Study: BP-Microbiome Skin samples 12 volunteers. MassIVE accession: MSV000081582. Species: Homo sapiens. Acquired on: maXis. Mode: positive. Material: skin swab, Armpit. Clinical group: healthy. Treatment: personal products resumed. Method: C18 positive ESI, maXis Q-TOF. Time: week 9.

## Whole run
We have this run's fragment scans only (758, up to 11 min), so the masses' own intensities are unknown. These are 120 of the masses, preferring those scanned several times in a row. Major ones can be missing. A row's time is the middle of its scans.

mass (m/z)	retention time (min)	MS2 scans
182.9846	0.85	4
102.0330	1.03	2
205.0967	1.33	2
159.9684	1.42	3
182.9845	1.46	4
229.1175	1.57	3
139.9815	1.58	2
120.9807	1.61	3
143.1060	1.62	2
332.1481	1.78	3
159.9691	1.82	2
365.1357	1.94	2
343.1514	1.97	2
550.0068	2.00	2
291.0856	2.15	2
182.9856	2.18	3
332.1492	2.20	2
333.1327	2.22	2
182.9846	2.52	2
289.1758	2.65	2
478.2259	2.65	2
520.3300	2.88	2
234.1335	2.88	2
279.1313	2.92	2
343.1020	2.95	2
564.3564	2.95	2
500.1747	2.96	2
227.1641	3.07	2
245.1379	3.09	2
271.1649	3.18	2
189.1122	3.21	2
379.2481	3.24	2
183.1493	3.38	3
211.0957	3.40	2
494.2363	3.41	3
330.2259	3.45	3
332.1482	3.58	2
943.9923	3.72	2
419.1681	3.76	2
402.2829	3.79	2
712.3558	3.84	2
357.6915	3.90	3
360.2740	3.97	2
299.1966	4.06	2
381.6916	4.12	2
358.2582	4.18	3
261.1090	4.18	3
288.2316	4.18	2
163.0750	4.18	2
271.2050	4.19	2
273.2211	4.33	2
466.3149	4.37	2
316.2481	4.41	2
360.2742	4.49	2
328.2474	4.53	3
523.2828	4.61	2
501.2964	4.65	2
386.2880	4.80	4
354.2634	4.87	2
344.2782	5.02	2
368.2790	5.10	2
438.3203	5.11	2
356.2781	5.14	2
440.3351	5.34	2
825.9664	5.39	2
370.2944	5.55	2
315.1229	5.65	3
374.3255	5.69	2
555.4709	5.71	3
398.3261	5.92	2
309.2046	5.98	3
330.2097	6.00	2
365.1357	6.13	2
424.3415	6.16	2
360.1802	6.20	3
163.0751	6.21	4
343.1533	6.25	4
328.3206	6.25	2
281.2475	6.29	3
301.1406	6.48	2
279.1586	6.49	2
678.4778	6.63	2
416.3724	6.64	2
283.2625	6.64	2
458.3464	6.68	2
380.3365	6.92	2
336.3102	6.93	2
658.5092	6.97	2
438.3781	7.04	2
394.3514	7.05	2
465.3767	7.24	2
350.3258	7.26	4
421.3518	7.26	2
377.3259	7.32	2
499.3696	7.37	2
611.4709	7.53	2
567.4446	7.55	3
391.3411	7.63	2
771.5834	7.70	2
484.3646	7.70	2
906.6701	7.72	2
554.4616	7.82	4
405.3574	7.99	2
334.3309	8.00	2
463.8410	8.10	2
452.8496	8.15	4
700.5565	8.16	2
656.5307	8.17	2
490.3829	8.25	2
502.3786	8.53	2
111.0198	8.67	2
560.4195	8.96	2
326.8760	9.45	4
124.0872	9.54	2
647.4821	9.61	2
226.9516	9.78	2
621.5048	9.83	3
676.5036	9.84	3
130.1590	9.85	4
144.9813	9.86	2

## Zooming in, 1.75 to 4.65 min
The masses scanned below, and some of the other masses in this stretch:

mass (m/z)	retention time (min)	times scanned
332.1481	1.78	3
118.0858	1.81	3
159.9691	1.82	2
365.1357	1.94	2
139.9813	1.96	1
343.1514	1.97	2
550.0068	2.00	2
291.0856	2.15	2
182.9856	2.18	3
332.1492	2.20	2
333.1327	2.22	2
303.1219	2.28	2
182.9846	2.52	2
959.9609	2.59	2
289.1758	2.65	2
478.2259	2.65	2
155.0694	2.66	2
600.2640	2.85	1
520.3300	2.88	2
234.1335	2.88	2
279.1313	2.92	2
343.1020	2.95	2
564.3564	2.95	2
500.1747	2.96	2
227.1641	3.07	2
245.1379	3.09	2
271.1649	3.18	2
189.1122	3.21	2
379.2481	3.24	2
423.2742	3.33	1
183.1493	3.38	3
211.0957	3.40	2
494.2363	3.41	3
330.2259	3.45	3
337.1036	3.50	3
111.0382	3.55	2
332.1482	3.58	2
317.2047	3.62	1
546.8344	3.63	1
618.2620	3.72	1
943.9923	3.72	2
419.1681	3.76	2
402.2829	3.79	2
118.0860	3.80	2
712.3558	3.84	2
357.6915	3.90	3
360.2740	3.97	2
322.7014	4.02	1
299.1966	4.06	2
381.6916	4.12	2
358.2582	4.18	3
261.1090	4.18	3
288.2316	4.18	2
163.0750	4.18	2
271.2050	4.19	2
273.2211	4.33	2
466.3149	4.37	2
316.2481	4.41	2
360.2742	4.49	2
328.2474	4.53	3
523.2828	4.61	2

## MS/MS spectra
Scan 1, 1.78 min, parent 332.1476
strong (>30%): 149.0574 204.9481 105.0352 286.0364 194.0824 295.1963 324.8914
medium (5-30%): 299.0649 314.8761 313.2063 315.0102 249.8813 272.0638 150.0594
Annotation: Composition C18H22NO5+; not identified further. This scan alone may not settle the call. Some main peaks are unassigned, so the spectrum may be mixed.

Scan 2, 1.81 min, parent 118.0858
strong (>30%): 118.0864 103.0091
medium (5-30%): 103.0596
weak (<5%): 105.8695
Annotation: Best ion formula, uncertain: C5H12NO2+.

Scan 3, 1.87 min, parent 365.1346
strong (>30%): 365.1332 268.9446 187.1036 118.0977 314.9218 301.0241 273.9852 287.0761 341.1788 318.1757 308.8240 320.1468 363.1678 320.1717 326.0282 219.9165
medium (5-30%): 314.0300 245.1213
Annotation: Best ion formula, uncertain: C20H22NaO5+. This ion alone may not settle the call. Some main peaks are unassigned, so the spectrum may be mixed.

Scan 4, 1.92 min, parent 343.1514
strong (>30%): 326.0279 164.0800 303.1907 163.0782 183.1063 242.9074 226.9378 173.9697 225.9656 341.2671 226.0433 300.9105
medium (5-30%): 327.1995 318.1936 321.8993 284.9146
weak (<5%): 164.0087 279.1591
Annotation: Best ion formula, uncertain: C20H23O5+. This scan alone may not settle the call. Some main peaks are unassigned, so the spectrum may be mixed.

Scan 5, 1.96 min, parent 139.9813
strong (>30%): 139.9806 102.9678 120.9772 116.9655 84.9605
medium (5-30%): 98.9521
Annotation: Likely inorganic or metal-containing ion. This scan alone may not settle the call. Estimated probability 0.78.

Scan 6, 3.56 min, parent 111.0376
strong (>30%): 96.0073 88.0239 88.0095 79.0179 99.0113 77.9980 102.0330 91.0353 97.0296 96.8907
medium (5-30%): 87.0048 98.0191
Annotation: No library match. No formula scored well.

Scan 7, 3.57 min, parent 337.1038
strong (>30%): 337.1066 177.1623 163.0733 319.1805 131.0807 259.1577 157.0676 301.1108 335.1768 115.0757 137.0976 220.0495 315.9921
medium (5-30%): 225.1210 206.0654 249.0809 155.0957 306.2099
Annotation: Best ion formula, uncertain: C18H18NaO5+. This ion alone may not settle the call. Some main peaks are unassigned, so the spectrum may be mixed.

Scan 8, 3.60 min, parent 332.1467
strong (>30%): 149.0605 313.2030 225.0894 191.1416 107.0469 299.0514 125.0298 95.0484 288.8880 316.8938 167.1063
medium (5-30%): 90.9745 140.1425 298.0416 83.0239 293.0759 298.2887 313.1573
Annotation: Best ion formula, uncertain: C18H22NO5+. This scan alone may not settle the call.

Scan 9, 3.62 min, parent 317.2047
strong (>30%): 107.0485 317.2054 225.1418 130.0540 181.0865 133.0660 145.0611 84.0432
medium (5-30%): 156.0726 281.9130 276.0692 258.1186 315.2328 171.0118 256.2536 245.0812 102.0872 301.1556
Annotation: Best ion formula, uncertain: C15H29N2O5+. This scan alone may not settle the call. Some main peaks are unassigned, so the spectrum may be mixed.

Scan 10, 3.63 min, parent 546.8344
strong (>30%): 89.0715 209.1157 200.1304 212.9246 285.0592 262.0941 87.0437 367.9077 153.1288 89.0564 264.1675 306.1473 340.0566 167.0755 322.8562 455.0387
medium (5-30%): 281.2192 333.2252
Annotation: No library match. No formula scored well. Fragments with one fitting formula: 89.0715 C3H9N2O+, 87.0437 C4H7O2+.

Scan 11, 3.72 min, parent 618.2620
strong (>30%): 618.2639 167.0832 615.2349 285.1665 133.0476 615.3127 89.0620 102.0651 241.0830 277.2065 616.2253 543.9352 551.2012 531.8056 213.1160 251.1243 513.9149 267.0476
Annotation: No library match. No formula scored well. Fragments with one fitting formula: 102.0651 C3H8N3O+.

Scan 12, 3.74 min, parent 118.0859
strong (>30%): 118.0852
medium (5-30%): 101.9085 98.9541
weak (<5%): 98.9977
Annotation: Best ion formula, uncertain: C5H12NO2+.

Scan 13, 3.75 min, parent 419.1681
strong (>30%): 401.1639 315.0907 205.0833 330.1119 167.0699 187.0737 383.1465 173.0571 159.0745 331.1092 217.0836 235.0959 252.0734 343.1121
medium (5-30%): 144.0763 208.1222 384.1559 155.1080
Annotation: Composition C22H27O8+; not identified further. This scan alone may not settle the call. Some main peaks are unassigned, so the spectrum may be mixed.

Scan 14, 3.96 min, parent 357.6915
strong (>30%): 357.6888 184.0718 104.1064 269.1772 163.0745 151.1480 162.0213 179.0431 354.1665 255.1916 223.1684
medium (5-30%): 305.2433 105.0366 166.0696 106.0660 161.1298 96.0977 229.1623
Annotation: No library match. No formula scored well. Fragments with one fitting formula: 151.1480 C11H19+, 106.0660 C7H8N+, 104.1064 C5H14NO+. Often a marker: 104.1064 (choline); isomers are possible.

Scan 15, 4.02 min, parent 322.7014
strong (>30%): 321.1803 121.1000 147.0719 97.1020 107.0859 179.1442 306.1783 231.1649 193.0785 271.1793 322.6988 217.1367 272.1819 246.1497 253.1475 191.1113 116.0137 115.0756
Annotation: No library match. No formula scored well. Fragments with one fitting formula: 107.0859 C8H11+, 97.1020 C7H13+.

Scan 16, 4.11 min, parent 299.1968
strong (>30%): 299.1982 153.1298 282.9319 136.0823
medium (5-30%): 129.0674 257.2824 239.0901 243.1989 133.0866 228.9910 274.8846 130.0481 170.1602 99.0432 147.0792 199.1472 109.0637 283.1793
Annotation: Composition C15H27N2O4+; not identified further. This scan alone may not settle the call. Some main peaks are unassigned, so the spectrum may be mixed.

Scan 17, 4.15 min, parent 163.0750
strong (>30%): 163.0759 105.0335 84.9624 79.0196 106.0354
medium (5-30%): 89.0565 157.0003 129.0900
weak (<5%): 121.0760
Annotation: Composition C10H11O2+; not identified further. This scan alone may not settle the call.

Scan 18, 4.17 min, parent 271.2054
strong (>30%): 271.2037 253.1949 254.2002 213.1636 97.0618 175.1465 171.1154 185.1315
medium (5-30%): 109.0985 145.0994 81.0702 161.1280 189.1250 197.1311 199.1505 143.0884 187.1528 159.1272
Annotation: Composition C19H27O+; not identified further. Some main peaks are unassigned, so the spectrum may be mixed.

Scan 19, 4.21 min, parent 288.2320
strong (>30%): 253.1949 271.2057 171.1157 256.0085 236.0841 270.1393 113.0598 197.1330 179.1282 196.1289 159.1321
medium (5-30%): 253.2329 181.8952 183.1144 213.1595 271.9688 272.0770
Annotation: Composition C19H30NO+; not identified further. Some main peaks are unassigned, so the spectrum may be mixed.

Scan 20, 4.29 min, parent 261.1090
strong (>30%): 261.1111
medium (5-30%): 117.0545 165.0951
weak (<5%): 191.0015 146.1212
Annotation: C13H18NaO4+; most likely C13H18O4 as [M+Na]+. No structure assigned. This ion alone may not settle the call. Estimated probability 0.84.
Peaks:
- m/z 117.0545 C5H9O3+
- m/z 261.1111 C13H18NaO4+ precursor

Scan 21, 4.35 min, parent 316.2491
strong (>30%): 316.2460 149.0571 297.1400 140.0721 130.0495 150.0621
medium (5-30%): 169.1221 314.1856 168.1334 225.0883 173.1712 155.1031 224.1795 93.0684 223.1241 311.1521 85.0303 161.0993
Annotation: Best ion formula, uncertain: C17H34NO4+. This scan alone may not settle the call. Some main peaks are unassigned, so the spectrum may be mixed.

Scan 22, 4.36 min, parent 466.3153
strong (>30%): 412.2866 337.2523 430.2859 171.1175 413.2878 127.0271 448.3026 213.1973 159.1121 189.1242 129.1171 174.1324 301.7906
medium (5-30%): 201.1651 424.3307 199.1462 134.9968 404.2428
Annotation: Best ion formula, uncertain: C26H44NO6+. Some main peaks are unassigned, so the spectrum may be mixed.

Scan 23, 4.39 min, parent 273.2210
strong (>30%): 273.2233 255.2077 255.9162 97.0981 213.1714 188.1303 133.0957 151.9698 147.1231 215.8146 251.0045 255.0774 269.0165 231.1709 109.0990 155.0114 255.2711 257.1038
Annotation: Composition C19H29O+; not identified further. This scan alone may not settle the call. Some main peaks are unassigned, so the spectrum may be mixed.

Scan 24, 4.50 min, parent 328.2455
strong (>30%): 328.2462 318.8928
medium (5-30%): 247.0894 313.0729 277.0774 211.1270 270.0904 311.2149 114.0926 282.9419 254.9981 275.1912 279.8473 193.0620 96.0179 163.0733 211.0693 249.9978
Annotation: Best ion formula, uncertain: C18H34NO4+. This scan alone may not settle the call. Some main peaks are unassigned, so the spectrum may be mixed.

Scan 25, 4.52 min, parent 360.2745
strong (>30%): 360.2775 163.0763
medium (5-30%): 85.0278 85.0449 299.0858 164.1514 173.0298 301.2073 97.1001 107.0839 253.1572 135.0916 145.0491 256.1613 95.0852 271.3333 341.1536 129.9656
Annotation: Best ion formula, uncertain: C19H38NO5+.

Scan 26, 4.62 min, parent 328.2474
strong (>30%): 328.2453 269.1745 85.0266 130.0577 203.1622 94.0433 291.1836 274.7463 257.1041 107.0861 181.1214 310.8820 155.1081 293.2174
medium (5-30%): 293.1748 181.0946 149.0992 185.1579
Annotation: Best ion formula, uncertain: C18H34NO4+. This scan alone may not settle the call. Some main peaks are unassigned, so the spectrum may be mixed.

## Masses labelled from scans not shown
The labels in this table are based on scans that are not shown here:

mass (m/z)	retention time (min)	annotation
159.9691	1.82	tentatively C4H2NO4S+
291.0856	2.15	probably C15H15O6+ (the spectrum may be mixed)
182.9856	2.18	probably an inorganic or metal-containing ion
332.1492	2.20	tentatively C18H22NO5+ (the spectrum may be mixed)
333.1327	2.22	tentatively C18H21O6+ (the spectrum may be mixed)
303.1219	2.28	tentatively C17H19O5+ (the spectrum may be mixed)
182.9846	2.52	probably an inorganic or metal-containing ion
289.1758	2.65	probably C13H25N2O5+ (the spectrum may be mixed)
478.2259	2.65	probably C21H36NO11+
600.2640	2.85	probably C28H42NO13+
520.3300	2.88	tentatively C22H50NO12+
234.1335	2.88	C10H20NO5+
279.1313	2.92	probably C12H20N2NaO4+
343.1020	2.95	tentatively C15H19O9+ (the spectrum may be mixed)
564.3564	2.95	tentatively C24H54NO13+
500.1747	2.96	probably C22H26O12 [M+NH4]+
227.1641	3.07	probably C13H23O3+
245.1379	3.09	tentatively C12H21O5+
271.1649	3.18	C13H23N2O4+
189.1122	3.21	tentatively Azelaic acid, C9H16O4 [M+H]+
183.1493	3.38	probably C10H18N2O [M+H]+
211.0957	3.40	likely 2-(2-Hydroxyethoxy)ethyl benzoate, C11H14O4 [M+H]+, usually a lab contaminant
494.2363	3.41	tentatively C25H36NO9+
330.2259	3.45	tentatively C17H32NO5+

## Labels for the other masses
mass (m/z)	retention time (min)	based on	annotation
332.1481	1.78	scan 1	probably C18H22NO5+ (the spectrum may be mixed)
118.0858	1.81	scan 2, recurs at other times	tentatively C5H12NO2+ (perhaps background, or a peak's tail)
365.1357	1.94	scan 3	tentatively C20H22NaO5+ (the spectrum may be mixed)
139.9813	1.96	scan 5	probably an inorganic or metal-containing ion
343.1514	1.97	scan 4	tentatively C20H23O5+ (the spectrum may be mixed)
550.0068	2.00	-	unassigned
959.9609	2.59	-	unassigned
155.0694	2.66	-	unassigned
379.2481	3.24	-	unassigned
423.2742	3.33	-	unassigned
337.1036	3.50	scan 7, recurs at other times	tentatively C18H18NaO5+ (the spectrum may be mixed) (perhaps background, or a peak's tail)
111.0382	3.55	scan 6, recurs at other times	unassigned (perhaps background, or a peak's tail)
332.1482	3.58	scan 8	tentatively C18H22NO5+
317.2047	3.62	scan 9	tentatively C15H29N2O5+ (the spectrum may be mixed)
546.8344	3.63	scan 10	unassigned
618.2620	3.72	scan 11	unassigned
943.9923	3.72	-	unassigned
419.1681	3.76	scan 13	probably C22H27O8+ (the spectrum may be mixed)
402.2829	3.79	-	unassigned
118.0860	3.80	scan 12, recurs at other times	tentatively C5H12NO2+ (perhaps background, or a peak's tail)
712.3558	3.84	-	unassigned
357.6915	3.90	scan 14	unassigned
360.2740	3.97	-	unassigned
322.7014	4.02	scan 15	unassigned
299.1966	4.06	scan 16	probably C15H27N2O4+ (the spectrum may be mixed)
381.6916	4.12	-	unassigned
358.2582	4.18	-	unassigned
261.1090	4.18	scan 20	probably C13H18O4 [M+Na]+
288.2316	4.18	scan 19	probably C19H30NO+ (the spectrum may be mixed)
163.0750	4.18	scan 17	probably C10H11O2+
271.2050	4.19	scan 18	probably C19H27O+ (the spectrum may be mixed)
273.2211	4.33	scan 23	probably C19H29O+ (the spectrum may be mixed)
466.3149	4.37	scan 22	tentatively C26H44NO6+ (the spectrum may be mixed)
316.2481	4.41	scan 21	tentatively C17H34NO4+ (the spectrum may be mixed)
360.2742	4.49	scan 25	tentatively C19H38NO5+
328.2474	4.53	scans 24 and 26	tentatively C18H34NO4+ (the spectrum may be mixed)
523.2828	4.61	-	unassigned